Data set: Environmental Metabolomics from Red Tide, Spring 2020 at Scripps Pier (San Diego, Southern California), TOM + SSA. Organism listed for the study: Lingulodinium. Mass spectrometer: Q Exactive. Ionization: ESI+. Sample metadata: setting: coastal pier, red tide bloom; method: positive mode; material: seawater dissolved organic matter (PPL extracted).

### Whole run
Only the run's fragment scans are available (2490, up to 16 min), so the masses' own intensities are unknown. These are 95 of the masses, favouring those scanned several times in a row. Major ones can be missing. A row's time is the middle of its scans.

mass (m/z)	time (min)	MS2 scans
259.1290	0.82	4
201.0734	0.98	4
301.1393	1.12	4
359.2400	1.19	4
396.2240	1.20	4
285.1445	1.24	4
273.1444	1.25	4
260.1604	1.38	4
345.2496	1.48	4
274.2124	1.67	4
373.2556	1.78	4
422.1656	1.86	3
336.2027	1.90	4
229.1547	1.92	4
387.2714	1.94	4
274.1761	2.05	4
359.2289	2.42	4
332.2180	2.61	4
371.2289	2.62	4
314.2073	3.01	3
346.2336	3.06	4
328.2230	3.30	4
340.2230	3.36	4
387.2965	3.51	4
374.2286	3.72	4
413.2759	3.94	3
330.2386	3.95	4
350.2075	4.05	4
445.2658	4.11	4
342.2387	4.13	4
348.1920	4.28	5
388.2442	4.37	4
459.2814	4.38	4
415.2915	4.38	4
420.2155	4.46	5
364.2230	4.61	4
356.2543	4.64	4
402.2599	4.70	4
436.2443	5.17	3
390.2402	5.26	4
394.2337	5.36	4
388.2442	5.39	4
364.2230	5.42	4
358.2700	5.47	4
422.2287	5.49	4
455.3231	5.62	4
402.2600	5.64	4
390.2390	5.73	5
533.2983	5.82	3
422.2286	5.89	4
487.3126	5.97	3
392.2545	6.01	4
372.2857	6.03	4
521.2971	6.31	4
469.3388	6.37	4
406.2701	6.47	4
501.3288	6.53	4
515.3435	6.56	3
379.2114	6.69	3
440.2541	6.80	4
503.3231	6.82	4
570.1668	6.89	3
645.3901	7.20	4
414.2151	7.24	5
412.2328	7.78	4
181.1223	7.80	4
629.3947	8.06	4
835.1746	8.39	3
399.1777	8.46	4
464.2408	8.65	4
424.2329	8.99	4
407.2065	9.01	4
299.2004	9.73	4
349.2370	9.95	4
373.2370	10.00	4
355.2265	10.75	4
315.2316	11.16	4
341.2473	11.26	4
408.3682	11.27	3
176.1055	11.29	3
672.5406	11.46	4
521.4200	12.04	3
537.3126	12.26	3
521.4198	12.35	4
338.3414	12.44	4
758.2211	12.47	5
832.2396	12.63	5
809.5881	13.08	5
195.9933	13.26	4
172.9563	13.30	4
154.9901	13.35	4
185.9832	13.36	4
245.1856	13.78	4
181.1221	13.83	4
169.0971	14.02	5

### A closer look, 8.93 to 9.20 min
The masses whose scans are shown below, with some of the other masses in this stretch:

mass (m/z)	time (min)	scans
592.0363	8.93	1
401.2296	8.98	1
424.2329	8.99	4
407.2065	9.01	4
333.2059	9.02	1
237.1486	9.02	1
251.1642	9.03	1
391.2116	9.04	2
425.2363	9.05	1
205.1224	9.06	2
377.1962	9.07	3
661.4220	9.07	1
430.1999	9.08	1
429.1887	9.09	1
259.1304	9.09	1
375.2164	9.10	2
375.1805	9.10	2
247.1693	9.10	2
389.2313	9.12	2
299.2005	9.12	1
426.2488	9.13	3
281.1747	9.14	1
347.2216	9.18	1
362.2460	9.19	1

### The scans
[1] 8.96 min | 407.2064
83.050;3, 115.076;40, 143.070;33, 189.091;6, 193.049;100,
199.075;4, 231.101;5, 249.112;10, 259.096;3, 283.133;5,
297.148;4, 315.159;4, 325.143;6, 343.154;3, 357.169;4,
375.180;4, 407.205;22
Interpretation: Ion C22H31O7+, likely [M+H]+ of C22H30O7; structure open. Estimated probability 0.91.
Peak formulas, by exact mass:
  115.076 = C6H11O2+
  143.070 = C7H11O3+
  189.091 = C12H13O2+
  193.049 = C10H9O4+
  231.101 = C14H15O3+
  249.112 = C14H17O4+
  297.148 = C19H21O3+
  315.159 = C19H23O4+
  325.143 = C20H21O4+
  407.205 = C22H31O7+ precursor

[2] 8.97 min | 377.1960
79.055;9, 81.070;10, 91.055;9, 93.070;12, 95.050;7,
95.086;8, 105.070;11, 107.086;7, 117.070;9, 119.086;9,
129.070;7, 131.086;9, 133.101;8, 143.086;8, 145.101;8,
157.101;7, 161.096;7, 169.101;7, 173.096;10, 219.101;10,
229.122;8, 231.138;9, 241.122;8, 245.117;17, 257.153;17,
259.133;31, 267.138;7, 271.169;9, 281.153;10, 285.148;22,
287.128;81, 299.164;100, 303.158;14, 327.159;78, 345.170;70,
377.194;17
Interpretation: The ion is C21H29O6+. Estimated probability 1.00.
Peak formulas, by exact mass:
  79.055 = C6H7+
  81.070 = C6H9+
  91.055 = C7H7+
  93.070 = C7H9+
  95.050 = C6H7O+
  95.086 = C7H11+
  105.070 = C8H9+
  107.086 = C8H11+
  117.070 = C9H9+
  119.086 = C9H11+
  129.070 = C10H9+
  131.086 = C10H11+
  133.101 = C10H13+
  143.086 = C11H11+
  145.101 = C11H13+
  157.101 = C12H13+
  161.096 = C11H13O+
  169.101 = C13H13+
  173.096 = C12H13O+
  219.101 = C13H15O3+
  229.122 = C15H17O2+
  231.138 = C15H19O2+
  241.122 = C16H17O2+
  245.117 = C15H17O3+
  257.153 = C17H21O2+
  259.133 = C16H19O3+
  267.138 = C18H19O2+
  271.169 = C18H23O2+
  281.153 = C19H21O2+
  285.148 = C18H21O3+
  287.128 = C17H19O4+
  299.164 = C19H23O3+
  327.159 = C20H23O4+
  345.170 = C20H25O5+
  377.194 = C21H29O6+ precursor

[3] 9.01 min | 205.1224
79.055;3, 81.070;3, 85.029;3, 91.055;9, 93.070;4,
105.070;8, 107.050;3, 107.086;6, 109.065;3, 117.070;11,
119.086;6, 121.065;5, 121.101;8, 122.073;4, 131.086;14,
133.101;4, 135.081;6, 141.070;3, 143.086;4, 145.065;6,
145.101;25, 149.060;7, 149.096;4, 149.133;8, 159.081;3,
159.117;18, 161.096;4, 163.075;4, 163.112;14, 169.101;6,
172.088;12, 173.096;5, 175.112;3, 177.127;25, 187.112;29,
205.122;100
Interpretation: The ion is C13H17O2+. Estimated probability 1.00.
Peak formulas, by exact mass:
  79.055 = C6H7+
  81.070 = C6H9+
  85.029 = C4H5O2+
  91.055 = C7H7+
  93.070 = C7H9+
  105.070 = C8H9+
  107.050 = C7H7O+
  107.086 = C8H11+
  109.065 = C7H9O+
  117.070 = C9H9+
  119.086 = C9H11+
  121.065 = C8H9O+
  121.101 = C9H13+
  122.073 = C8H10O+•
  131.086 = C10H11+
  133.101 = C10H13+
  135.081 = C9H11O+
  141.070 = C11H9+
  143.086 = C11H11+
  145.065 = C10H9O+
  145.101 = C11H13+
  149.060 = C9H9O2+
  149.096 = C10H13O+
  149.133 = C11H17+
  159.081 = C11H11O+
  159.117 = C12H15+
  161.096 = C11H13O+
  163.075 = C10H11O2+
  163.112 = C11H15O+
  169.101 = C13H13+
  172.088 = C12H12O+•
  173.096 = C12H13O+
  175.112 = C12H15O+
  177.127 = C12H17O+
  187.112 = C13H15O+
  205.122 = C13H17O2+ precursor

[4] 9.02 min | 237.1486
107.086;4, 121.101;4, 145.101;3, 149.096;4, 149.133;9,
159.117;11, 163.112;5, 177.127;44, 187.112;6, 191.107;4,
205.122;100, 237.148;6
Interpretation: The ion is C14H21O3+. Estimated probability 1.00.
Peak formulas, by exact mass:
  121.101 = C9H13+
  149.133 = C11H17+
  159.117 = C12H15+
  163.112 = C11H15O+
  177.127 = C12H17O+
  187.112 = C13H15O+
  205.122 = C13H17O2+
  237.148 = C14H21O3+ precursor

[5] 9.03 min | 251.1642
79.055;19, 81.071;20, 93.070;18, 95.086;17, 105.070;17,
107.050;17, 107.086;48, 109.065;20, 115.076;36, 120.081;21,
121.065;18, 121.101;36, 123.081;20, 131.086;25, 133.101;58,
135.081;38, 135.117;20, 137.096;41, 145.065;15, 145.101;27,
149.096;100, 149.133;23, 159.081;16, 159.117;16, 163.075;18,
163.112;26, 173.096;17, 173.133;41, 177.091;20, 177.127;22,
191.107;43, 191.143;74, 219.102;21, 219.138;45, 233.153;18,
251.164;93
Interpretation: Best formula C15H22O3 as [M+H]+; not identified further.
Peak formulas, by exact mass:
  79.055 = C6H7+
  81.071 = C6H9+
  93.070 = C7H9+
  95.086 = C7H11+
  105.070 = C8H9+
  107.050 = C7H7O+
  107.086 = C8H11+
  109.065 = C7H9O+
  115.076 = C6H11O2+
  121.065 = C8H9O+
  121.101 = C9H13+
  123.081 = C8H11O+
  131.086 = C10H11+
  133.101 = C10H13+
  135.081 = C9H11O+
  135.117 = C10H15+
  137.096 = C9H13O+
  145.101 = C11H13+
  149.096 = C10H13O+
  149.133 = C11H17+
  159.117 = C12H15+
  163.075 = C10H11O2+
  163.112 = C11H15O+
  173.096 = C12H13O+
  173.133 = C13H17+
  177.091 = C11H13O2+
  177.127 = C12H17O+
  191.107 = C12H15O2+
  191.143 = C13H19O+
  219.138 = C14H19O2+
  233.153 = C15H21O2+
  251.164 = C15H23O3+ precursor

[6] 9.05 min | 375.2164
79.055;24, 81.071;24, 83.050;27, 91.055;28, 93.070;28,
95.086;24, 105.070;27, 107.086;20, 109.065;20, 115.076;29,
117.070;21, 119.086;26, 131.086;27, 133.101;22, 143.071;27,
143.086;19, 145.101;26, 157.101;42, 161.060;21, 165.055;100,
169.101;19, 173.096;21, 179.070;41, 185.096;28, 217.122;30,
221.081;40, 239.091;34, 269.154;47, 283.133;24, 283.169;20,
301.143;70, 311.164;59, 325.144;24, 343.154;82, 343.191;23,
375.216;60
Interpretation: The ion is C22H31O5+. Estimated probability 1.00.
Peak formulas, by exact mass:
  79.055 = C6H7+
  81.071 = C6H9+
  83.050 = C5H7O+
  91.055 = C7H7+
  93.070 = C7H9+
  95.086 = C7H11+
  105.070 = C8H9+
  107.086 = C8H11+
  109.065 = C7H9O+
  115.076 = C6H11O2+
  117.070 = C9H9+
  119.086 = C9H11+
  131.086 = C10H11+
  133.101 = C10H13+
  143.071 = C7H11O3+
  143.086 = C11H11+
  145.101 = C11H13+
  157.101 = C12H13+
  161.060 = C10H9O2+
  165.055 = C9H9O3+
  169.101 = C13H13+
  173.096 = C12H13O+
  179.070 = C10H11O3+
  185.096 = C13H13O+
  217.122 = C14H17O2+
  221.081 = C12H13O4+
  269.154 = C18H21O2+
  283.169 = C19H23O2+
  301.143 = C18H21O4+
  311.164 = C20H23O3+
  343.191 = C21H27O4+
  375.216 = C22H31O5+ precursor

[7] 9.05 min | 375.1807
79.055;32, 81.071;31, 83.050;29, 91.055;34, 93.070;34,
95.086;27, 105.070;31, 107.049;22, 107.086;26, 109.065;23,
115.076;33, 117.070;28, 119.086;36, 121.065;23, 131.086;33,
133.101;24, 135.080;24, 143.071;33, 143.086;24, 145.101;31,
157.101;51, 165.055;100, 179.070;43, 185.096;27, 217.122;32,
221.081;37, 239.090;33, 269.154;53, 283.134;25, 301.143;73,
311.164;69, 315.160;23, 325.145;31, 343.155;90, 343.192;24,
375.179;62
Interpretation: Tentative composition C21H27O6+. May be an in-source fragment. Estimated probability 0.81.
Peak formulas, by exact mass:
  79.055 = C6H7+
  81.071 = C6H9+
  83.050 = C5H7O+
  91.055 = C7H7+
  93.070 = C7H9+
  95.086 = C7H11+
  105.070 = C8H9+
  107.049 = C7H7O+
  107.086 = C8H11+
  109.065 = C7H9O+
  115.076 = C6H11O2+
  117.070 = C9H9+
  119.086 = C9H11+
  121.065 = C8H9O+
  131.086 = C10H11+
  133.101 = C10H13+
  135.080 = C9H11O+
  143.071 = C7H11O3+
  143.086 = C11H11+
  145.101 = C11H13+
  157.101 = C12H13+
  165.055 = C9H9O3+
  179.070 = C10H11O3+
  185.096 = C13H13O+
  217.122 = C14H17O2+
  221.081 = C12H13O4+
  269.154 = C18H21O2+
  283.134 = C18H19O3+
  301.143 = C18H21O4+
  311.164 = C20H23O3+
  315.160 = C19H23O4+
  325.145 = C20H21O4+
  343.155 = C20H23O5+
  375.179 = C21H27O6+ precursor

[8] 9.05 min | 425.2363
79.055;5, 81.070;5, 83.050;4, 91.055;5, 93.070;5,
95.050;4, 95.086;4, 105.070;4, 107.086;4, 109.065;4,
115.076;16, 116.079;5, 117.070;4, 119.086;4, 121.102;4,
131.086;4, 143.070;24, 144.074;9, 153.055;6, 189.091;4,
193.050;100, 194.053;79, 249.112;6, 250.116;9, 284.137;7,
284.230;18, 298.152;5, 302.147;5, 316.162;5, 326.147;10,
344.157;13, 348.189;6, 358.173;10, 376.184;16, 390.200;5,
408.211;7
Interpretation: Ion C22H34NO7+, likely [M+NH4]+ of C22H30O7; structure open. What was isolated is the M+1 isotope of that ion. Estimated probability 0.85.

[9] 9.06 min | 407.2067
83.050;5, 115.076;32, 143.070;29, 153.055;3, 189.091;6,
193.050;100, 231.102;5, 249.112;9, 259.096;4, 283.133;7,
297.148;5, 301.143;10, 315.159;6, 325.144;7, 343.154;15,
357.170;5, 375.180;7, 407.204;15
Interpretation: Ion C22H31O7+, likely [M+H]+ of C22H30O7; structure open. Estimated probability 0.91.
Peak formulas, by exact mass:
  83.050 = C5H7O+
  115.076 = C6H11O2+
  143.070 = C7H11O3+
  189.091 = C12H13O2+
  193.050 = C10H9O4+
  231.102 = C14H15O3+
  249.112 = C14H17O4+
  259.096 = C15H15O4+
  297.148 = C19H21O3+
  301.143 = C18H21O4+
  315.159 = C19H23O4+
  325.144 = C20H21O4+
  343.154 = C20H23O5+
  357.170 = C21H25O5+
  375.180 = C21H27O6+
  407.204 = C22H31O7+ precursor

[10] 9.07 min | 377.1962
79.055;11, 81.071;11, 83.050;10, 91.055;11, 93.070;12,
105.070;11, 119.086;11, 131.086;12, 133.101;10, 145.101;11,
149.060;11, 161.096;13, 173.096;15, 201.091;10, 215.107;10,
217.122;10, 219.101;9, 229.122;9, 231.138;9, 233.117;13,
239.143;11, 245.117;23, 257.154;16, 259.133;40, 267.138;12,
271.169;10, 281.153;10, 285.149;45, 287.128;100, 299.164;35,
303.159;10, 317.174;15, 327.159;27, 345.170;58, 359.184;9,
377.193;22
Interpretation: The ion is C21H29O6+. Estimated probability 1.00.
Peak formulas, by exact mass:
  79.055 = C6H7+
  81.071 = C6H9+
  83.050 = C5H7O+
  91.055 = C7H7+
  93.070 = C7H9+
  105.070 = C8H9+
  119.086 = C9H11+
  131.086 = C10H11+
  133.101 = C10H13+
  145.101 = C11H13+
  149.060 = C9H9O2+
  161.096 = C11H13O+
  173.096 = C12H13O+
  201.091 = C13H13O2+
  215.107 = C14H15O2+
  217.122 = C14H17O2+
  219.101 = C13H15O3+
  229.122 = C15H17O2+
  231.138 = C15H19O2+
  233.117 = C14H17O3+
  239.143 = C17H19O+
  245.117 = C15H17O3+
  257.154 = C17H21O2+
  259.133 = C16H19O3+
  267.138 = C18H19O2+
  271.169 = C18H23O2+
  281.153 = C19H21O2+
  285.149 = C18H21O3+
  287.128 = C17H19O4+
  299.164 = C19H23O3+
  327.159 = C20H23O4+
  345.170 = C20H25O5+
  377.193 = C21H29O6+ precursor

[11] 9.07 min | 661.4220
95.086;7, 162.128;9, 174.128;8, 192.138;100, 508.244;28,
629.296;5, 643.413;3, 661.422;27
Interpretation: Ranked ion formulas (unconfirmed): C40H57N2O6+, score 0.12. Low-mass fragments fit 174.128 C12H16N+, 162.128 C11H16N+, 95.086 C7H11+.

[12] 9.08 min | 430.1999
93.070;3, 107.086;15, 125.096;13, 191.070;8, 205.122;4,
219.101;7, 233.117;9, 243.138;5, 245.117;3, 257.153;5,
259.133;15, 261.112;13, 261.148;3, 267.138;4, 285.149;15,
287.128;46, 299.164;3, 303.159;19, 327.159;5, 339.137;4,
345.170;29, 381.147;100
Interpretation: Tentative composition C21H33ClNO6+. Estimated probability 0.59.
Peak formulas, by exact mass:
  107.086 = C8H11+
  125.096 = C8H13O+
  191.070 = C11H11O3+
  219.101 = C13H15O3+
  233.117 = C14H17O3+
  285.149 = C18H21O3+
  303.159 = C18H23O4+
  339.137 = C18H24ClO4+
  381.147 = C20H26ClO5+

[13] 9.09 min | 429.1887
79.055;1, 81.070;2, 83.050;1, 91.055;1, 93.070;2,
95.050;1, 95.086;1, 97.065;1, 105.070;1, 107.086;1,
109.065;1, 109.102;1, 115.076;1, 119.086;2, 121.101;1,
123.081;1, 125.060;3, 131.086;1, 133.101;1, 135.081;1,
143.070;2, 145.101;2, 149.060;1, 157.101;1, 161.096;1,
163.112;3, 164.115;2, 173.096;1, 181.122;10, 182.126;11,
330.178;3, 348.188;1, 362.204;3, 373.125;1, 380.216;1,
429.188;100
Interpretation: Comes out with scan 1, and the two masses fit one molecule, C22H30O7, as [M+H]+ there and [M+Na]+ here. That would make the ion C22H30NaO7+.
Peak formulas, by exact mass:
  79.055 = C6H7+
  81.070 = C6H9+
  83.050 = C5H7O+
  91.055 = C7H7+
  93.070 = C7H9+
  95.050 = C6H7O+
  95.086 = C7H11+
  97.065 = C6H9O+
  105.070 = C8H9+
  107.086 = C8H11+
  109.065 = C7H9O+
  109.102 = C8H13+
  115.076 = C6H11O2+
  119.086 = C9H11+
  121.101 = C9H13+
  123.081 = C8H11O+
  125.060 = C7H9O2+
  131.086 = C10H11+
  133.101 = C10H13+
  135.081 = C9H11O+
  143.070 = C7H11O3+
  145.101 = C11H13+
  149.060 = C9H9O2+
  157.101 = C12H13+
  161.096 = C11H13O+
  163.112 = C11H15O+
  173.096 = C12H13O+
  181.122 = C11H17O2+
  429.188 = C22H30NaO7+ precursor

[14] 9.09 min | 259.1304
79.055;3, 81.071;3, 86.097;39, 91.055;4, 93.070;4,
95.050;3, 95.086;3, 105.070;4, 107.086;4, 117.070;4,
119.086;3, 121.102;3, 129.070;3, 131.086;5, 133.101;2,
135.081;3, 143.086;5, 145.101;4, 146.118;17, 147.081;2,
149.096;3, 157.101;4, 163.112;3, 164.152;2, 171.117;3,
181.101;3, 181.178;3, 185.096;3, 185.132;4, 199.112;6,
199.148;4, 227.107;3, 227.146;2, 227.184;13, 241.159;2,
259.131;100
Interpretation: Low-mass fragments fit 163.112 C11H15O+, 149.096 C10H13O+, 146.118 C7H16NO2+, 145.101 C11H13+, 135.081 C9H11O+, 133.101 C10H13+, 131.086 C10H11+, 121.102 C9H13+, 119.086 C9H11+, 117.070 C9H9+, 107.086 C8H11+, 105.070 C8H9+, 95.086 C7H11+, 95.050 C6H7O+, 93.070 C7H9+, 91.055 C7H7+, 86.097 C5H12N+, 81.071 C6H9+.

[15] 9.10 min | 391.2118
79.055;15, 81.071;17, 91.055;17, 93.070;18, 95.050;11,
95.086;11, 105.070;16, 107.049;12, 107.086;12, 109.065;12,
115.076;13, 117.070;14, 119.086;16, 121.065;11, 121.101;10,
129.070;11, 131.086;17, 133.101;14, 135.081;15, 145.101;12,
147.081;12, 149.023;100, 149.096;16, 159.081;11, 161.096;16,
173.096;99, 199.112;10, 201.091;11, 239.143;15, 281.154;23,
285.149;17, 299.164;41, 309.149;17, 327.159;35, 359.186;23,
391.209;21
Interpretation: Ion C22H31O6+, likely [M+H]+ of C22H30O6; structure open. Estimated probability 0.82.
Peak formulas, by exact mass:
  79.055 = C6H7+
  81.071 = C6H9+
  91.055 = C7H7+
  93.070 = C7H9+
  95.050 = C6H7O+
  95.086 = C7H11+
  105.070 = C8H9+
  107.049 = C7H7O+
  107.086 = C8H11+
  109.065 = C7H9O+
  115.076 = C6H11O2+
  117.070 = C9H9+
  119.086 = C9H11+
  121.065 = C8H9O+
  121.101 = C9H13+
  129.070 = C10H9+
  131.086 = C10H11+
  133.101 = C10H13+
  135.081 = C9H11O+
  145.101 = C11H13+
  147.081 = C10H11O+
  149.023 = C8H5O3+
  149.096 = C10H13O+
  159.081 = C11H11O+
  161.096 = C11H13O+
  173.096 = C12H13O+
  199.112 = C14H15O+
  201.091 = C13H13O2+
  239.143 = C17H19O+
  281.154 = C19H21O2+
  285.149 = C18H21O3+
  299.164 = C19H23O3+
  309.149 = C20H21O3+
  327.159 = C20H23O4+
  359.186 = C21H27O5+
  391.209 = C22H31O6+ precursor

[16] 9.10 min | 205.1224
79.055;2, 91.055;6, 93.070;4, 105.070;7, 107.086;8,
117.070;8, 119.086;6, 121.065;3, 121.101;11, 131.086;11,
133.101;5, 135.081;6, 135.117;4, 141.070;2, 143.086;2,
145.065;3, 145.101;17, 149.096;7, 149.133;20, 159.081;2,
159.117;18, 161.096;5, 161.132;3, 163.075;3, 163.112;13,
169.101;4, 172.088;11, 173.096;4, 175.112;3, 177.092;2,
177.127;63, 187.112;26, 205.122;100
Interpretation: The ion is C13H17O2+. Estimated probability 0.99.
Peak formulas, by exact mass:
  91.055 = C7H7+
  93.070 = C7H9+
  105.070 = C8H9+
  107.086 = C8H11+
  117.070 = C9H9+
  119.086 = C9H11+
  121.065 = C8H9O+
  121.101 = C9H13+
  131.086 = C10H11+
  133.101 = C10H13+
  135.081 = C9H11O+
  135.117 = C10H15+
  145.065 = C10H9O+
  145.101 = C11H13+
  149.096 = C10H13O+
  149.133 = C11H17+
  159.117 = C12H15+
  161.096 = C11H13O+
  161.132 = C12H17+
  163.075 = C10H11O2+
  163.112 = C11H15O+
  169.101 = C13H13+
  172.088 = C12H12O+•
  173.096 = C12H13O+
  177.127 = C12H17O+
  187.112 = C13H15O+
  205.122 = C13H17O2+ precursor

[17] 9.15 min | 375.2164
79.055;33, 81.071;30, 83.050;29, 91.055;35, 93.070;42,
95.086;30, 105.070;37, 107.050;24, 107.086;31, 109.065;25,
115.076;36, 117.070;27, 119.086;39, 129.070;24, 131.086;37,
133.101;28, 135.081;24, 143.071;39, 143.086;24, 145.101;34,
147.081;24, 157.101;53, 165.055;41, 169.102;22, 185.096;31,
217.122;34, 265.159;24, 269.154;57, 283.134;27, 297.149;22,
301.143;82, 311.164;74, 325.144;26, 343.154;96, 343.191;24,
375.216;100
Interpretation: The ion is C22H31O5+. Estimated probability 1.00.
Peak formulas, by exact mass:
  79.055 = C6H7+
  81.071 = C6H9+
  83.050 = C5H7O+
  91.055 = C7H7+
  93.070 = C7H9+
  95.086 = C7H11+
  105.070 = C8H9+
  107.050 = C7H7O+
  107.086 = C8H11+
  109.065 = C7H9O+
  115.076 = C6H11O2+
  117.070 = C9H9+
  119.086 = C9H11+
  129.070 = C10H9+
  131.086 = C10H11+
  133.101 = C10H13+
  135.081 = C9H11O+
  143.071 = C7H11O3+
  143.086 = C11H11+
  145.101 = C11H13+
  147.081 = C10H11O+
  157.101 = C12H13+
  165.055 = C9H9O3+
  169.102 = C13H13+
  185.096 = C13H13O+
  217.122 = C14H17O2+
  265.159 = C19H21O+
  269.154 = C18H21O2+
  297.149 = C19H21O3+
  301.143 = C18H21O4+
  311.164 = C20H23O3+
  343.191 = C21H27O4+
  375.216 = C22H31O5+ precursor

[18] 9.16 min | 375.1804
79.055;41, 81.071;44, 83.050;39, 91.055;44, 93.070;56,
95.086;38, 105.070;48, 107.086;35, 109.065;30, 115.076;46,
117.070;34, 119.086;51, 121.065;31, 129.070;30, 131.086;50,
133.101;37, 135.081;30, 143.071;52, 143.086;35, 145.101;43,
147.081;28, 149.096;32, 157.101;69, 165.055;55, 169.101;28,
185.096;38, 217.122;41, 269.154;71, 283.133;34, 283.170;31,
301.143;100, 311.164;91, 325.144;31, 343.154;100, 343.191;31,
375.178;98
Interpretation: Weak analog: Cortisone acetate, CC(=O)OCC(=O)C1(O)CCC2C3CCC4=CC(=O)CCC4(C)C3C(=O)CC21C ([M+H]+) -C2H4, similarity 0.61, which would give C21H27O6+. Ranked ion formulas (unconfirmed): C21H27O6+, score 0.87. Under C21H27O6+: peaks explained: 343.154 C20H23O5+, 325.144 C20H21O4+, 311.164 C20H23O3+, 301.143 C18H21O4+, 283.170 C19H23O2+, 283.133 C18H19O3+, 269.154 C18H21O2+, 217.122 C14H17O2+, 185.096 C13H13O+, 169.101 C13H13+, 165.055 C9H9O3+, 157.101 C12H13+, 149.096 C10H13O+, 147.081 C10H11O+, 145.101 C11H13+, 143.086 C11H11+, 143.071 C7H11O3+, 135.081 C9H11O+, 133.101 C10H13+, 131.086 C10H11+, 129.070 C10H9+, 121.065 C8H9O+, 119.086 C9H11+, 117.070 C9H9+, 115.076 C6H11O2+, 109.065 C7H9O+, 107.086 C8H11+, 105.070 C8H9+, 95.086 C7H11+, 93.070 C7H9+, 91.055 C7H7+, 83.050 C5H7O+, 81.071 C6H9+, 79.055 C6H7+. Losses from the precursor: CH4O to 343.154, CH2O2 + H2O to 311.164.

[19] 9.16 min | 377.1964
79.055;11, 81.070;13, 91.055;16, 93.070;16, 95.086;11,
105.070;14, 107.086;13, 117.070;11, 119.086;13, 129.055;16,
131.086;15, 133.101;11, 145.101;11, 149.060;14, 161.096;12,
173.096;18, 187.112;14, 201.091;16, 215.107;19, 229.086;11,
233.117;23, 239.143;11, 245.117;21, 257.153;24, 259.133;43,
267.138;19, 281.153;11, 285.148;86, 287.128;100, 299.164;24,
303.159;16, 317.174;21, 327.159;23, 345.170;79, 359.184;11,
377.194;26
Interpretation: The ion is C21H29O6+. Estimated probability 1.00.
Peak formulas, by exact mass:
  79.055 = C6H7+
  81.070 = C6H9+
  91.055 = C7H7+
  93.070 = C7H9+
  95.086 = C7H11+
  105.070 = C8H9+
  107.086 = C8H11+
  117.070 = C9H9+
  119.086 = C9H11+
  129.055 = C6H9O3+
  131.086 = C10H11+
  133.101 = C10H13+
  145.101 = C11H13+
  149.060 = C9H9O2+
  161.096 = C11H13O+
  173.096 = C12H13O+
  187.112 = C13H15O+
  201.091 = C13H13O2+
  215.107 = C14H15O2+
  229.086 = C14H13O3+
  233.117 = C14H17O3+
  239.143 = C17H19O+
  245.117 = C15H17O3+
  257.153 = C17H21O2+
  259.133 = C16H19O3+
  267.138 = C18H19O2+
  281.153 = C19H21O2+
  285.148 = C18H21O3+
  287.128 = C17H19O4+
  317.174 = C19H25O4+
  327.159 = C20H23O4+
  345.170 = C20H25O5+
  377.194 = C21H29O6+ precursor

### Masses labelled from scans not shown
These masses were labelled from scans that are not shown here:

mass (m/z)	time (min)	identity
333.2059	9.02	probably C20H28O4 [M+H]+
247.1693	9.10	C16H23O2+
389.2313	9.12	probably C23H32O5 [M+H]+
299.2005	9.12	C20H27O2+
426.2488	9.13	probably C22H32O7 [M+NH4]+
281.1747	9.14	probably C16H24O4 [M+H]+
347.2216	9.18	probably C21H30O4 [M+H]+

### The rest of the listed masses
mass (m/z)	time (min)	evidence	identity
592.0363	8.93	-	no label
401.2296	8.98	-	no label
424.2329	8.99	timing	probably [M+NH4]+ of the molecule that gives 407.2065 (C22H30O7)
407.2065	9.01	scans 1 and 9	probably C22H30O7 [M+H]+
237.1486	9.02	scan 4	C14H21O3+
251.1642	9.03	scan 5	probably C15H22O3 [M+H]+
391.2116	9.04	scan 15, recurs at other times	probably C22H30O6 [M+H]+ (perhaps background, or a peak's tail)
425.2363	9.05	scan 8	perhaps an isotope peak of C22H34NO7+
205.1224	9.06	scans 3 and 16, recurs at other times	C13H17O2+ (perhaps background, or a peak's tail)
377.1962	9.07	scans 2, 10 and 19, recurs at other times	C21H29O6+ (perhaps background, or a peak's tail)
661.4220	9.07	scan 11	no label
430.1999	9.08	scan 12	tentatively C21H33ClNO6+
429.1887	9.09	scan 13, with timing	probably [M+Na]+ of the molecule that gives 407.2065 (C22H30O7)
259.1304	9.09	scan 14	no label
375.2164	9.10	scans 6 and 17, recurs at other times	C22H31O5+ (perhaps background, or a peak's tail)
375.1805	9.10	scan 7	tentatively C21H27O6+
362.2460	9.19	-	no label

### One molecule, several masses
- At 9.01 min, 3 masses probably come from one molecule, C22H30O7: 407.2065 [M+H]+, 429.1887 [M+Na]+ and 424.2329 [M+NH4]+.